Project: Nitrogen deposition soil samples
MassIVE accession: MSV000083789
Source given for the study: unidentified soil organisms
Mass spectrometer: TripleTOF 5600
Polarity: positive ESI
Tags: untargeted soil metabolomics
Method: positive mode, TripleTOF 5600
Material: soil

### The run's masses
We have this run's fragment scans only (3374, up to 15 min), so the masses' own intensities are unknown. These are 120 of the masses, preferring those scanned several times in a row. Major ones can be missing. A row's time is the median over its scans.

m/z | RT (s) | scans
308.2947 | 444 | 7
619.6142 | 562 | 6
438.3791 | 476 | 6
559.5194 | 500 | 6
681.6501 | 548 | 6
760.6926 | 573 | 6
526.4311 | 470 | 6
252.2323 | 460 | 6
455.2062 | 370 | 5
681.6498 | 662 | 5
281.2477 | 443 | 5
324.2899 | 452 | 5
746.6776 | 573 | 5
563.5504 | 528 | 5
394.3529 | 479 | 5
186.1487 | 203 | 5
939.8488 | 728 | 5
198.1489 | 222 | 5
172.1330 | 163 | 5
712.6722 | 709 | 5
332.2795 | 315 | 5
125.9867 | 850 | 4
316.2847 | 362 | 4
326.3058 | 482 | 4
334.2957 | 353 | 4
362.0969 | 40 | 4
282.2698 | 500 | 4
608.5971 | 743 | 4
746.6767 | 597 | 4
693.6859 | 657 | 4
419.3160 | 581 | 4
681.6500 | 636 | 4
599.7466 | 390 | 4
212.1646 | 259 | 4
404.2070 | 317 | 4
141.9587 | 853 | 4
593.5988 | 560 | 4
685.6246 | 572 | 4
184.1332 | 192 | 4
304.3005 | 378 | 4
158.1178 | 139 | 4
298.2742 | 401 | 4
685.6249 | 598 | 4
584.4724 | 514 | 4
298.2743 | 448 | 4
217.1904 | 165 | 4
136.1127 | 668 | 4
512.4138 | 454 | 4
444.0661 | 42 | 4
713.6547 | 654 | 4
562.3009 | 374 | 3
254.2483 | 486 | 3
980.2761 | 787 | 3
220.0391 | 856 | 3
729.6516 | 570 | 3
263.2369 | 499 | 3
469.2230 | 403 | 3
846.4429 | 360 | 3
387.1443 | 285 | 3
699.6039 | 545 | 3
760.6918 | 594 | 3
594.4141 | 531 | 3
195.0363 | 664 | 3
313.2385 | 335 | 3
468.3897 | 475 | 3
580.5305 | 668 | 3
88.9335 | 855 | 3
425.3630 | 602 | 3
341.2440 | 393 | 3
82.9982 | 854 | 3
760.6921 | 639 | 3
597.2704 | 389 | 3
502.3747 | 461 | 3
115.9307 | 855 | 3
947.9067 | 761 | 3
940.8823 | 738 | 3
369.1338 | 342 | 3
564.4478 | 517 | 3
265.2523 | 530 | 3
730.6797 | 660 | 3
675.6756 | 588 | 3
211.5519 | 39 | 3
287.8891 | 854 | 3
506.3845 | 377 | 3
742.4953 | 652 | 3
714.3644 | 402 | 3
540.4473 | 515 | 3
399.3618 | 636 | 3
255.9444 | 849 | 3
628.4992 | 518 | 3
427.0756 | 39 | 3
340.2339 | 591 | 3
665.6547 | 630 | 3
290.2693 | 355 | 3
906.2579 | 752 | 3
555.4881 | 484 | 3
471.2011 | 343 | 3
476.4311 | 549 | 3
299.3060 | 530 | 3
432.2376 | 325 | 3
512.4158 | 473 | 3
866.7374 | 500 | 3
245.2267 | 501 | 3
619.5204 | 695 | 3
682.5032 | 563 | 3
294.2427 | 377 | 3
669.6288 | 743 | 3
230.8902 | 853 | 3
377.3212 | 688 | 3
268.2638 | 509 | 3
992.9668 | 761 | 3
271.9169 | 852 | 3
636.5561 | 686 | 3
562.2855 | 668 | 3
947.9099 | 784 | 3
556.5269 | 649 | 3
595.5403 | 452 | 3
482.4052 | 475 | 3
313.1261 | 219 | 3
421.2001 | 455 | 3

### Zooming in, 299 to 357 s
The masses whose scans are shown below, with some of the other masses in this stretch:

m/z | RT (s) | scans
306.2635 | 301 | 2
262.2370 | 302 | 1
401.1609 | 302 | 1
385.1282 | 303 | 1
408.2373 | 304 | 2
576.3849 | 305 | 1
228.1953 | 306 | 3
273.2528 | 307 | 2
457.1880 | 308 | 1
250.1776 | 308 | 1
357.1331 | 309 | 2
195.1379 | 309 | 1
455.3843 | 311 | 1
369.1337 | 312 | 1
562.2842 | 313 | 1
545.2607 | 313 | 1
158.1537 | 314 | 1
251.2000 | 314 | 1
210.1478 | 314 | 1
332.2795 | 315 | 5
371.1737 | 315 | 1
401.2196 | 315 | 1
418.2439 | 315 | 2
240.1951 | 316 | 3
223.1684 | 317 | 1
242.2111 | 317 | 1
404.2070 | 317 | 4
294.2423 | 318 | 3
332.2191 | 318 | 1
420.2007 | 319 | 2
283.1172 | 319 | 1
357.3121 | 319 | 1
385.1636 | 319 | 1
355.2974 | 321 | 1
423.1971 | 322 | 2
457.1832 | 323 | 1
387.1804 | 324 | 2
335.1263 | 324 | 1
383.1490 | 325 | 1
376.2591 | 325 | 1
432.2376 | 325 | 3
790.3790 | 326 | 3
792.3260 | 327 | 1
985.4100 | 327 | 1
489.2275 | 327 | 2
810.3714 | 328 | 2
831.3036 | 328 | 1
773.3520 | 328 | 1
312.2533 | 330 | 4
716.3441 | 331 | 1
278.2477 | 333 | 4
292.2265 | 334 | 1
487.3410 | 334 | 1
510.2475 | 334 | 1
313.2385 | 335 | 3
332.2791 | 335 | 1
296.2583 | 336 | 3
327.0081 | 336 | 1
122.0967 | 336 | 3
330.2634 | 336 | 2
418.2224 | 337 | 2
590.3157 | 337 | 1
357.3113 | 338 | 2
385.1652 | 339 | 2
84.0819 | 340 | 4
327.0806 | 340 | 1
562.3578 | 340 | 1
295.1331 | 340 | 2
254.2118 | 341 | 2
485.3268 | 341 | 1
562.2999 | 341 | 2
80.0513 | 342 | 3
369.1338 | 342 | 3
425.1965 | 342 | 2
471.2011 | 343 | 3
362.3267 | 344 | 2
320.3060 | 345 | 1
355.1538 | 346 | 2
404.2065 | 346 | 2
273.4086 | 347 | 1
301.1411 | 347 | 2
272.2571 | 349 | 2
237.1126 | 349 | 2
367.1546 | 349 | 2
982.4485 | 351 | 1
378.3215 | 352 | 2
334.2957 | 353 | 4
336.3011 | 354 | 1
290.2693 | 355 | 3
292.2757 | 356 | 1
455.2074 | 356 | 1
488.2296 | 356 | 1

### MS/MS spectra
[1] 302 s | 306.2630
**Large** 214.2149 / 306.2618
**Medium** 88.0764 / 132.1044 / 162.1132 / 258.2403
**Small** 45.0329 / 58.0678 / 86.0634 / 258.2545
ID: Tentative composition C16H36NO4+. Estimated probability 0.89.
Peak formulas, by exact mass:
- 306.2618 = C16H36NO4+ (precursor)
- 214.2149 = C13H28NO+ (loss of C3H8O3)
- 162.1132 = C7H16NO3+
- 88.0764 = C4H10NO+
- 45.0329 = C2H5O+
Possible structures for C16H35NO4 [M+H]+ (probability):
- 3-[decyl(2,3-dihydroxypropyl)amino]propane-1,2-diol, CCCCCCCCCCN(CC(O)CO)CC(O)CO: 9%
- CCCCCCCCCC[N+]([O-])(CCO)CCOCCO (in silico): 6%
- none of these: 85%

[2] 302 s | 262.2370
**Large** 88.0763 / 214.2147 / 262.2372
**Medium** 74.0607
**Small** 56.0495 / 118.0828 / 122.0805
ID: [M+H]+ of C14H31NO3; a weak lead is N,N-bis(2-hydroxyethyl)decan-1-amine oxide, CCCCCCCCCC[N+]([O-])(CCO)CCO or something close to it. Estimated probability 0.63.
Peak formulas, by exact mass:
- 262.2372 = C14H32NO3+ (precursor)
- 214.2147 = C13H28NO+ (loss of CH4O2)
- 122.0805 = C4H12NO3+
- 88.0763 = C4H10NO+
- 74.0607 = C3H8NO+
- 56.0495 = C3H6N+

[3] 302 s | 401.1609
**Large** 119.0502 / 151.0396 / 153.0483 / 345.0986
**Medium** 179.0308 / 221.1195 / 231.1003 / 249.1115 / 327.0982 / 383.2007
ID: Tentative composition C22H25O7+. Estimated probability 0.59.
Peak formulas, by exact mass:
- 345.0986 = C18H17O7+ (loss of C4H8)
- 249.1115 = C14H17O4+
- 231.1003 = C14H15O3+
- 221.1195 = C13H17O3+
- 151.0396 = C8H7O3+
- 119.0502 = C8H7O+

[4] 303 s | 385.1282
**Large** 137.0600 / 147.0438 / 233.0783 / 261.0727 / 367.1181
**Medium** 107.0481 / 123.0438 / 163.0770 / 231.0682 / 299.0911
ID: Losses from the precursor: H2O to 367.1181.

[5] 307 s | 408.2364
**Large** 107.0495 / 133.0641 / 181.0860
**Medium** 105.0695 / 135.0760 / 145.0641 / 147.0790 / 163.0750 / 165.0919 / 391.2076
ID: Ion C22H34NO6+, likely [M+NH4]+ of C22H30O6; structure open. Estimated probability 0.97.
Peak formulas, by exact mass:
- 181.0860 = C10H13O3+
- 165.0919 = C10H13O2+
- 163.0750 = C10H11O2+
- 147.0790 = C10H11O+
- 145.0641 = C10H9O+
- 133.0641 = C9H9O+
- 107.0495 = C7H7O+
- 105.0695 = C8H9+

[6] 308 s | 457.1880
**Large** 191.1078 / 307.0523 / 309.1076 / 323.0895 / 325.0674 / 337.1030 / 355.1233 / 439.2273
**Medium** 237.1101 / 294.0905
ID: Tentative composition C25H29O8+. This scan alone may not settle the call.

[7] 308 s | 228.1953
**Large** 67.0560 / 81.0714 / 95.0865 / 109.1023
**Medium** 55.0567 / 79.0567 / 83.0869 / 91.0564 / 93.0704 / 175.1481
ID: Ion formula C13H26NO2+; adduct and structure open. Estimated probability 1.00. Class: Fatty Acyls.
Peak formulas, by exact mass:
- 175.1481 = C13H19+ (loss of 2 H2O + NH3)
- 109.1023 = C8H13+
- 95.0865 = C7H11+
- 93.0704 = C7H9+
- 83.0869 = C6H11+
- 81.0714 = C6H9+

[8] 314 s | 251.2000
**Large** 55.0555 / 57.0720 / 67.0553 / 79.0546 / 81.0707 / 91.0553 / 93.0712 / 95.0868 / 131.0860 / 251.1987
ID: Ion formula C16H27O2+; adduct and structure open. Estimated probability 1.00.
Peak formulas, by exact mass:
- 251.1987 = C16H27O2+ (precursor)
- 131.0860 = C10H11+
- 95.0868 = C7H11+
- 93.0712 = C7H9+
- 91.0553 = C7H7+
- 81.0707 = C6H9+
- 79.0546 = C6H7+
- 67.0553 = C5H7+
- 55.0555 = C4H7+

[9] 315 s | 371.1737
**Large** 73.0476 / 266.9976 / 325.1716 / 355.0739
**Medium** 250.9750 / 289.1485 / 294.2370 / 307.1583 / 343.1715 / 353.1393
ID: Ion formula C22H24N2NaO2+; adduct and structure open. Another ion of the same compound would help confirm this. Much of the strong signal is not assigned to this ion.

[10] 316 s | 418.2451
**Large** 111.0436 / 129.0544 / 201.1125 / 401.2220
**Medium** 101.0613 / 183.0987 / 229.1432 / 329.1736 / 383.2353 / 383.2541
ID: Ion formula C20H36NO8+; adduct and structure open. Estimated probability 1.00. Class: Carboxylic acids and derivatives.
Peak formulas, by exact mass:
- 329.1736 = C20H25O4+
- 229.1432 = C12H21O4+
- 201.1125 = C10H17O4+
- 129.0544 = C6H9O3+
- 111.0436 = C6H7O2+
- 101.0613 = C5H9O2+

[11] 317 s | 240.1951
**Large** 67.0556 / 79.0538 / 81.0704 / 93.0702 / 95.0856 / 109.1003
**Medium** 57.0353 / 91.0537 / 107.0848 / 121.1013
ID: Ion formula C14H26NO2+; adduct and structure open. Estimated probability 0.99.
Peak formulas, by exact mass:
- 121.1013 = C9H13+
- 109.1003 = C8H13+
- 107.0848 = C8H11+
- 95.0856 = C7H11+
- 93.0702 = C7H9+
- 91.0537 = C7H7+
- 81.0704 = C6H9+
- 79.0538 = C6H7+
- 67.0556 = C5H7+

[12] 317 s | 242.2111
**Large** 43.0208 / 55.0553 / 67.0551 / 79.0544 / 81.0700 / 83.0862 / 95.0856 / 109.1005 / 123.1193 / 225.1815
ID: Ion formula C14H28NO2+; adduct and structure open. Estimated probability 0.97.
Peak formulas, by exact mass:
- 109.1005 = C8H13+
- 95.0856 = C7H11+
- 83.0862 = C6H11+
- 81.0700 = C6H9+
- 79.0544 = C6H7+
- 67.0551 = C5H7+
- 55.0553 = C4H7+

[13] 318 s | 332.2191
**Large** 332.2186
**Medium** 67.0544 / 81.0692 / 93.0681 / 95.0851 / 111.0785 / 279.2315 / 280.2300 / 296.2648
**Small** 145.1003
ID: Ion formula C18H31NNaO3+; adduct and structure open. Another ion of the same compound would help confirm this. Estimated probability 0.97.
Peak formulas, by exact mass:
- 332.2186 = C18H31NNaO3+ (precursor)
- 280.2300 = C17H30NO2+ (loss of CHNaO)
- 279.2315 = C18H31O2+ (loss of NNaO)
- 111.0785 = C5H12NaO+
- 95.0851 = C7H11+
- 81.0692 = C6H9+
- 67.0544 = C5H7+

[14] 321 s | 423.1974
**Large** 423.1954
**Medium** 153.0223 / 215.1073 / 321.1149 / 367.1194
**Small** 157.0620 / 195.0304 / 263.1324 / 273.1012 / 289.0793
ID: Ion formula C20H32NaO8+; adduct and structure open. Another ion of the same compound would help confirm this.

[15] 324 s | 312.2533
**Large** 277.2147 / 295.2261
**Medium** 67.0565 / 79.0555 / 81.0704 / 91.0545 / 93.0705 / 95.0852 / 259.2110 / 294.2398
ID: Ion formula C18H34NO3+; adduct and structure open. Estimated probability 1.00.
Peak formulas, by exact mass:
- 295.2261 = C18H31O3+ (loss of NH3)
- 277.2147 = C18H29O2+ (loss of H2O + NH3)
- 95.0852 = C7H11+
- 93.0705 = C7H9+
- 91.0545 = C7H7+
- 81.0704 = C6H9+
- 79.0555 = C6H7+

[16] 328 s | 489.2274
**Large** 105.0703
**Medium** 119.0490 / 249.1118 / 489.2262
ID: Small ions: 105.0703 C8H9+. Candidate ion formulas, none certain: C30H33O6+, score 0.42.

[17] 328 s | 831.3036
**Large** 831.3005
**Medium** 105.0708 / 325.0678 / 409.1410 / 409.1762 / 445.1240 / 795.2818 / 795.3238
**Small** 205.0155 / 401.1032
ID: Tentative composition C36H56KO19+. Another ion of the same compound would help confirm this. Estimated probability 0.78.
Peak formulas, by exact mass:
- 831.3005 = C36H56KO19+ (precursor)
- 795.2818 = C36H52KO17+ (loss of 2 H2O)
- 105.0708 = C8H9+

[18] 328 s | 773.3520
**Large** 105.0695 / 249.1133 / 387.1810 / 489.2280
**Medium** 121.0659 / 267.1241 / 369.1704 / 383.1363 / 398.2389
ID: Ion C44H53O12+, likely [2M+H]+ of C22H26O6; structure open. Another ion of the same compound would help confirm this. Estimated probability 0.75.
Peak formulas, by exact mass:
- 489.2280 = C30H33O6+
- 387.1810 = C22H27O6+
- 383.1363 = C18H23O9+
- 369.1704 = C22H25O5+
- 267.1241 = C14H19O5+
- 249.1133 = C14H17O4+
- 121.0659 = C8H9O+
- 105.0695 = C8H9+

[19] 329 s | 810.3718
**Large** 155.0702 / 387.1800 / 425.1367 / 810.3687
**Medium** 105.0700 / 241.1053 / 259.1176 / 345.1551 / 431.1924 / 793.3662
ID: [M+NH4]+ of C36H56O19, probably CC(O)CC(=O)OC(C)CC(=O)OC(C)CC(=O)OC(C)CC(=O)OC(C)CC(=O)OC(C)CC(=O)OC(C)CC(=O)OC(C)CC(=O)OC(C)CC(=O)O. Estimated probability 0.73.
Peak formulas, by exact mass:
- 810.3687 = C36H60NO19+ (precursor)
- 431.1924 = C20H31O10+
- 387.1800 = C22H27O6+
- 345.1551 = C16H25O8+
- 259.1176 = C12H19O6+
- 241.1053 = C12H17O5+
- 155.0702 = C8H11O3+
- 105.0700 = C8H9+
Possible structures for C36H56O19 [M+NH4]+ (probability):
- CC(O)CC(=O)OC(C)CC(=O)OC(C)CC(=O)OC(C)CC(=O)OC(C)CC(=O)OC(C)CC(=O)OC(C)CC(=O)OC(C)CC(=O)OC(C)CC(=O)O: 73%
- none of these: 27%

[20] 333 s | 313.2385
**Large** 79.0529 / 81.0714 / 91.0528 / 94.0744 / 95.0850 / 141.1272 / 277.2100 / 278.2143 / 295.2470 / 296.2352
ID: Tentative composition C18H33O4+. Much of the strong signal is not assigned to this ion.

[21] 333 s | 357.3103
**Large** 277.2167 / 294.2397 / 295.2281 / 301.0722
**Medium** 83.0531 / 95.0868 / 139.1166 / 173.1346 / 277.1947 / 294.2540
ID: Small ions: 95.0868 C7H11+.

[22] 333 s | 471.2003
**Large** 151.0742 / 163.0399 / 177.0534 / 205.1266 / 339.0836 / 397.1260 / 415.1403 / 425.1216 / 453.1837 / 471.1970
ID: Tentative composition C26H31O8+. Estimated probability 0.51.
Peak formulas, by exact mass:
- 471.1970 = C26H31O8+ (precursor)
- 415.1403 = C22H23O8+ (loss of C4H8)
- 397.1260 = C22H21O7+ (loss of C4H10O)
- 339.0836 = C19H15O6+
- 177.0534 = C10H9O3+
- 163.0399 = C9H7O3+
- 151.0742 = C9H11O2+

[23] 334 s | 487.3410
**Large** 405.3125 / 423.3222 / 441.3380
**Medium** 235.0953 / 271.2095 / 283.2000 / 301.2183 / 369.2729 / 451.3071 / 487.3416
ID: Ion formula C30H47O5+; adduct and structure open. Estimated probability 0.90.
Peak formulas, by exact mass:
- 487.3416 = C30H47O5+ (precursor)
- 441.3380 = C29H45O3+ (loss of CH2O2)
- 423.3222 = C29H43O2+ (loss of CH2O2 + H2O)
- 405.3125 = C29H41O+
- 301.2183 = C20H29O2+
- 235.0953 = C13H15O4+
Possible structures for C30H46O5 [M+H]+ (probability):
- CC1CCC2(C(=O)O)CCC3(C)C(=CC(=O)C4C5(C)CC(O)C(O)C(C)(C)C5CCC43C)C2C1C: 9%
- Quinovic acid, CC1CCC2(C(=O)O)CCC3(C(=O)O)C(=CCC4C5(C)CCC(O)C(C)(C)C5CCC43C)C2C1C: 5%
- none of these: 86%

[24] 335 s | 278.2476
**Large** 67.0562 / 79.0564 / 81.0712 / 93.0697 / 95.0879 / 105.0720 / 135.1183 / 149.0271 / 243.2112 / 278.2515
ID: Losses from the precursor: H2O + NH3 to 243.2112. Small ions: 135.1183 C10H15+, 81.0712 C6H9+.

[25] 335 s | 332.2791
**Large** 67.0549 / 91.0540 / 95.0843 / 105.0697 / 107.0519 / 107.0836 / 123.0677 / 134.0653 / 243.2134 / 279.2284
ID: Tentative composition C18H38NO4+. This scan alone may not settle the call.

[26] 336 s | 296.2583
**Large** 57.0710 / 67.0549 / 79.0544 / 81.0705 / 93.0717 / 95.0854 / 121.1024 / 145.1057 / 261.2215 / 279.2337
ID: Tentative composition C18H34NO2+. Estimated probability 0.86.
Peak formulas, by exact mass:
- 279.2337 = C18H31O2+ (loss of NH3)
- 261.2215 = C18H29O+ (loss of H2O + NH3)
- 121.1024 = C9H13+
- 95.0854 = C7H11+
- 81.0705 = C6H9+
- 79.0544 = C6H7+
- 67.0549 = C5H7+
- 57.0710 = C4H9+

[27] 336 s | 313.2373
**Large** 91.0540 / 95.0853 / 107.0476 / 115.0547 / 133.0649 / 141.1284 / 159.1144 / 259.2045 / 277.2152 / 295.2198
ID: Tentative composition C18H33O4+. Estimated probability 0.83. Class: Fatty Acyls.
Peak formulas, by exact mass:
- 277.2152 = C18H29O2+ (loss of 2 H2O)
- 259.2045 = C18H27O+ (loss of 3 H2O)
- 141.1284 = C9H17O+
- 133.0649 = C9H9O+
- 115.0547 = C9H7+
- 107.0476 = C7H7O+
- 95.0853 = C7H11+
- 91.0540 = C7H7+

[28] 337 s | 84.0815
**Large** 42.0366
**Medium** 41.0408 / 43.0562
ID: Tentative composition C5H10N+. Another ion of the same compound would help confirm this. Much of the strong signal is not assigned to this ion.

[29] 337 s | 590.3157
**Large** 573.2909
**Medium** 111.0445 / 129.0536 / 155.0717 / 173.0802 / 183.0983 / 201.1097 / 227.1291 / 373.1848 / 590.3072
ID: Ion C28H48NO12+, likely [M+NH4]+ of C28H44O12; structure open. Estimated probability 0.94.
Peak formulas, by exact mass:
- 573.2909 = C28H45O12+ (loss of NH3)
- 373.1848 = C18H29O8+
- 227.1291 = C12H19O4+
- 173.0802 = C8H13O4+
- 155.0717 = C8H11O3+
- 129.0536 = C6H9O3+
- 111.0445 = C6H7O2+
Possible structures for C28H44O12 [M+NH4]+ (probability):
- O=C1CCCCC(=O)OCCCCOC(=O)CCC(=O)OCCCCOC(=O)CCCCC(=O)OCCCCO1 (in silico): 11%
- none of these: 89%

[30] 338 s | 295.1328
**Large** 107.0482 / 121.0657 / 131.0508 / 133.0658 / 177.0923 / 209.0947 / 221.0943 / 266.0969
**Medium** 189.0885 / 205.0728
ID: Ion C19H19O3+, likely [M+H]+ of C19H18O3; structure open. Estimated probability 0.80.
Peak formulas, by exact mass:
- 221.0943 = C16H13O+ (loss of C3H6O2)
- 209.0947 = C15H13O+ (loss of C4H6O2)
- 177.0923 = C11H13O2+
- 133.0658 = C9H9O+
- 131.0508 = C9H7O+
- 121.0657 = C8H9O+
- 107.0482 = C7H7O+

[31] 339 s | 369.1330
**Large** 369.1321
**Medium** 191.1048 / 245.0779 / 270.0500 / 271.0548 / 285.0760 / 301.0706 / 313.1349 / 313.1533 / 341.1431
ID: Tentative composition C21H21O6+.

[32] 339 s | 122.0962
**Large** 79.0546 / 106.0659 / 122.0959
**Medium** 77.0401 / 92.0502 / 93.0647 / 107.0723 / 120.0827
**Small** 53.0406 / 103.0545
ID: Ion C8H12N+, likely [M+H]+ of C8H11N; structure open. Estimated probability 0.86.
Peak formulas, by exact mass:
- 122.0959 = C8H12N+ (precursor)
- 106.0659 = C7H8N+ (loss of CH4)
- 92.0502 = C6H6N+ (loss of C2H6)
- 79.0546 = C6H7+ (loss of C2H5N)
- 77.0401 = C6H5+ (loss of C2H7N)
Possible structures for C8H11N [M+H]+ (probability):
- 2,4,6-Trimethylpyridine, Cc1cc(C)nc(C)c1: 11%
- 3,5-Xylidine, Cc1cc(C)cc(N)c1: 4%
- 2,3-Xylidine, Cc1cccc(N)c1C: 3%
- 2,4-Dimethylaniline, Cc1ccc(N)c(C)c1: 3%
- none of these: 79%

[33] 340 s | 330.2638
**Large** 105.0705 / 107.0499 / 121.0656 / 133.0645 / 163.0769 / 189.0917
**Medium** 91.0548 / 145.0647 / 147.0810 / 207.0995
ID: Tentative composition C18H36NO4+. Estimated probability 0.77.
Peak formulas, by exact mass:
- 163.0769 = C10H11O2+
- 147.0810 = C10H11O+
- 145.0647 = C10H9O+
- 133.0645 = C9H9O+
- 121.0656 = C8H9O+
- 107.0499 = C7H7O+
- 105.0705 = C8H9+
- 91.0548 = C7H7+

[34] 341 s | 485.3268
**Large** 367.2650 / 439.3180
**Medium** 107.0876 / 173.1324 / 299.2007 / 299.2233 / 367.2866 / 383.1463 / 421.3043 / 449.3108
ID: Ion formula C30H45O5+; adduct and structure open. Estimated probability 1.00.
Peak formulas, by exact mass:
- 439.3180 = C29H43O3+ (loss of CH2O2)
- 367.2866 = C22H39O4+
- 367.2650 = C25H35O2+
- 299.2233 = C17H31O4+
- 299.2007 = C20H27O2+
- 173.1324 = C13H17+

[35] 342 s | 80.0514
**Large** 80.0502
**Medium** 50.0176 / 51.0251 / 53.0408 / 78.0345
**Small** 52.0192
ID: Ion formula C5H6N+; adduct and structure open.

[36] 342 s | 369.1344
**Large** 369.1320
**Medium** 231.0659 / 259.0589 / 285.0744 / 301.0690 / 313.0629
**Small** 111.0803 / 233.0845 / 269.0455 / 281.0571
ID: [M+H]+ of C21H20O6; a weak lead is Glycycoumarin, COc1c(CC=C(C)C)c(O)cc2oc(=O)c(-c3ccc(O)cc3O)cc12 or something close to it. This scan alone may not settle the call. Estimated probability 0.58.
Peak formulas, by exact mass:
- 369.1320 = C21H21O6+ (precursor)
- 301.0690 = C16H13O6+ (loss of C5H8)
- 285.0744 = C16H13O5+ (loss of C5H8O)
- 269.0455 = C15H9O5+
- 259.0589 = C14H11O5+
- 231.0659 = C13H11O4+
- 111.0803 = C7H11O+
Possible structures for C21H20O6 [M+H]+ (probability):
- Glycycoumarin, COc1c(CC=C(C)C)c(O)cc2oc(=O)c(-c3ccc(O)cc3O)cc12: 22%
- Isoglycycoumarin, COc1c2c(cc3oc(=O)c(-c4ccc(O)cc4O)cc13)OC(C)(C)CC2: 8%
- COc1cc2oc(=O)c(-c3ccc(O)cc3O)cc2c(O)c1CC=C(C)C: 3%
- none of these: 67%

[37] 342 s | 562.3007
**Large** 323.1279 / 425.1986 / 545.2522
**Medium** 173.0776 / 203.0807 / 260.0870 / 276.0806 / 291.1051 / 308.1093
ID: Tentative composition C30H44NO9+. Much of the strong signal is not assigned to this ion.

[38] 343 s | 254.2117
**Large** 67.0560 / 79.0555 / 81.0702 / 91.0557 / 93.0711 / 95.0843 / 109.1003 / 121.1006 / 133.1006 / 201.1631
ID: Ion formula C15H28NO2+; adduct and structure open. Estimated probability 0.99.
Peak formulas, by exact mass:
- 201.1631 = C15H21+ (loss of 2 H2O + NH3)
- 133.1006 = C10H13+
- 121.1006 = C9H13+
- 109.1003 = C8H13+
- 95.0843 = C7H11+
- 93.0711 = C7H9+
- 91.0557 = C7H7+
- 81.0702 = C6H9+
- 79.0555 = C6H7+

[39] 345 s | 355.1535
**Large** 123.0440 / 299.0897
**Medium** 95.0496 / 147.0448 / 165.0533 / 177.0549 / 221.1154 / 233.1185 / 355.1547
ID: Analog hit: Preglabridin | CC(C)=CCc1c(O)ccc2c1OCC(c1ccc(O)cc1O)C2 | [M+H]+ | delta +27.9949 | +CO. Likely C21H22O5, observed as [M+H]+. The formula is firmer than the structure.
Peak formulas, by exact mass:
- 355.1547 = C21H23O5+ (precursor)
- 299.0897 = C17H15O5+ (loss of C4H8)
- 177.0549 = C10H9O3+
- 165.0533 = C9H9O3+
- 147.0448 = C9H7O2+
- 123.0440 = C7H7O2+
- 95.0496 = C6H7O+

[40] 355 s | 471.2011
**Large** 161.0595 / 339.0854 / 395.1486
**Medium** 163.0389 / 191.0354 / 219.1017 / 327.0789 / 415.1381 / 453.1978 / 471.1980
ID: Tentative composition C26H31O8+. Estimated probability 0.84.
Peak formulas, by exact mass:
- 471.1980 = C26H31O8+ (precursor)
- 415.1381 = C22H23O8+ (loss of C4H8)
- 395.1486 = C23H23O6+ (loss of C3H8O2)
- 339.0854 = C19H15O6+
- 219.1017 = C13H15O3+
- 191.0354 = C10H7O4+
- 163.0389 = C9H7O3+
- 161.0595 = C10H9O2+

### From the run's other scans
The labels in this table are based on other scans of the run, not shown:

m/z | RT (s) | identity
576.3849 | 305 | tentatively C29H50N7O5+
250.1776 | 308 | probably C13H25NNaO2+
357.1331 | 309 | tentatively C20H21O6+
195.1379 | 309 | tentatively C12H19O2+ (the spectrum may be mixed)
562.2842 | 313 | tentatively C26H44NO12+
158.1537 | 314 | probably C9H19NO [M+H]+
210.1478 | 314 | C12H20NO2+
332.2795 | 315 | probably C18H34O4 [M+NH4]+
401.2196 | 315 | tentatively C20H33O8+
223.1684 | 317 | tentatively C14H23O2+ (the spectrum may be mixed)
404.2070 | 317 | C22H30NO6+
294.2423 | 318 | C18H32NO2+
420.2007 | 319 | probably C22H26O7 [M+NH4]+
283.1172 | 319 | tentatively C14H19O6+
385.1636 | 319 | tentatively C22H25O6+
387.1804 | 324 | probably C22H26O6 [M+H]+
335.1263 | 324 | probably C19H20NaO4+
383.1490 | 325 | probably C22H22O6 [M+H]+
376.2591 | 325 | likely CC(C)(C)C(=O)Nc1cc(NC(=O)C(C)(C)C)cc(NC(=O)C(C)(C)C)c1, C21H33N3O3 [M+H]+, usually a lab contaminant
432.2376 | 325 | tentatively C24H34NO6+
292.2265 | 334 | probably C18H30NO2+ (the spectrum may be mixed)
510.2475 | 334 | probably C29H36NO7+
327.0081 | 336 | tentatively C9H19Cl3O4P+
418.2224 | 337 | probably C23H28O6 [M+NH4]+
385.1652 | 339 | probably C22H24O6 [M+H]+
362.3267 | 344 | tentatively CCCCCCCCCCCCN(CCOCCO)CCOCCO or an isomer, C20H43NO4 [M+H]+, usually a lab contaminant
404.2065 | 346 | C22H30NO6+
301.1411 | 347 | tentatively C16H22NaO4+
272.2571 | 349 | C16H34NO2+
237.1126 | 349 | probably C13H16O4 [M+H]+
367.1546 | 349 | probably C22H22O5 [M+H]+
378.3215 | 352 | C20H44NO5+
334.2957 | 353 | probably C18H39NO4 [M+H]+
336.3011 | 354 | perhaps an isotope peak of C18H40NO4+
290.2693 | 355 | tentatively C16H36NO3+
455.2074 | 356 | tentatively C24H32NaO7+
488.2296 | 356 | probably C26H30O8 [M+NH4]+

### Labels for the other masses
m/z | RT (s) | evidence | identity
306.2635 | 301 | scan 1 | tentatively C16H36NO4+
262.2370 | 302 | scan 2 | tentatively N,N-bis(2-hydroxyethyl)decan-1-amine oxide or an isomer, C14H31NO3 [M+H]+, usually a lab contaminant
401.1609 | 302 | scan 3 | tentatively C22H25O7+
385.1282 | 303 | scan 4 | unassigned
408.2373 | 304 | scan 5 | probably C22H30O6 [M+NH4]+
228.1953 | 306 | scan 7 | C13H26NO2+
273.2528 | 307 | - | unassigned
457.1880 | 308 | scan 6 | tentatively C25H29O8+
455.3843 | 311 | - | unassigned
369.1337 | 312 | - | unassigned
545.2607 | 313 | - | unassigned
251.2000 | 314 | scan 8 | C16H27O2+
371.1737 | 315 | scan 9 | probably C22H24N2NaO2+ (the spectrum may be mixed)
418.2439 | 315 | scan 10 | C20H36NO8+
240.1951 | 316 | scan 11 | C14H26NO2+
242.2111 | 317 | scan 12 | C14H28NO2+
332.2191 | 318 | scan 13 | probably C18H31NNaO3+
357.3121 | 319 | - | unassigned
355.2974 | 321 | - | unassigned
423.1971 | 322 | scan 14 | probably C20H32NaO8+
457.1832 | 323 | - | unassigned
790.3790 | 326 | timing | probably [2M+NH4]+ of the molecule that gives 387.1804 (C22H26O6)
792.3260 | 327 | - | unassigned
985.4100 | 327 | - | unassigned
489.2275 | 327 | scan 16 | unassigned
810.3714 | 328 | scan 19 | likely CC(O)CC(=O)OC(C)CC(=O)OC(C)CC(=O)OC(C)CC(=O)OC(C)CC(=O)OC(C)CC(=O)OC(C)CC(=O)OC(C)CC(=O)OC(C)CC(=O)O, C36H56O19 [M+NH4]+, usually a lab contaminant
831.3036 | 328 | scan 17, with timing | probably [M+K]+ of the molecule that gives 810.3714 (C36H56O19), usually a lab contaminant
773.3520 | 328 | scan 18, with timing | probably [2M+H]+ of the molecule that gives 387.1804 (C22H26O6)
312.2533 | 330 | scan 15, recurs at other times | C18H34NO3+ (perhaps background, or a peak's tail)
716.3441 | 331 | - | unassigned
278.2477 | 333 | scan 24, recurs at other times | unassigned (perhaps background, or a peak's tail)
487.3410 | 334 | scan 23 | C30H47O5+
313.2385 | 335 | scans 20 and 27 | tentatively C18H33O4+ (the spectrum may be mixed)
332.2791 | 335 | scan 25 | tentatively C18H38NO4+
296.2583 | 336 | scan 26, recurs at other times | tentatively C18H34NO2+ (perhaps background, or a peak's tail)
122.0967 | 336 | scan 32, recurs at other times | probably C8H11N [M+H]+ (perhaps background, or a peak's tail)
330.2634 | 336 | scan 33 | tentatively C18H36NO4+
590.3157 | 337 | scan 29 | probably C28H44O12 [M+NH4]+
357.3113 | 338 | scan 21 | unassigned
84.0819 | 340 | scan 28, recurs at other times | tentatively C5H10N+ (the spectrum may be mixed) (perhaps background, or a peak's tail)
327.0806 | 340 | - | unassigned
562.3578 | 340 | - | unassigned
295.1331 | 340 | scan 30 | probably C19H18O3 [M+H]+
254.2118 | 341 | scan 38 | C15H28NO2+
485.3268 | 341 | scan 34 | C30H45O5+
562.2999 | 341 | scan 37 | tentatively C30H44NO9+ (the spectrum may be mixed)
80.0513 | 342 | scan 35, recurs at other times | probably C5H6N+ (perhaps background, or a peak's tail)
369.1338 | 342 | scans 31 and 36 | tentatively Glycycoumarin or an isomer, C21H20O6 [M+H]+
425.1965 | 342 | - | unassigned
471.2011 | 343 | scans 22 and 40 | tentatively C26H31O8+
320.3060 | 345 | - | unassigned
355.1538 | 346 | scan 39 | probably C21H22O5 [M+H]+
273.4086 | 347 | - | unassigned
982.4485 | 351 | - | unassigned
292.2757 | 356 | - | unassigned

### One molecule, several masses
- At 324 s, 3 masses probably come from one molecule, C22H26O6: 387.1804 [M+H]+, 773.3520 [2M+H]+ and 790.3790 [2M+NH4]+.
- At 328 s, 2 masses probably come from one molecule, likely CC(O)CC(=O)OC(C)CC(=O)OC(C)CC(=O)OC(C)CC(=O)OC(C)CC(=O)OC(C)CC(=O)OC(C)CC(=O)OC(C)CC(=O)OC(C)CC(=O)O (C36H56O19), usually a lab contaminant: 810.3714 [M+NH4]+ and 831.3036 [M+K]+.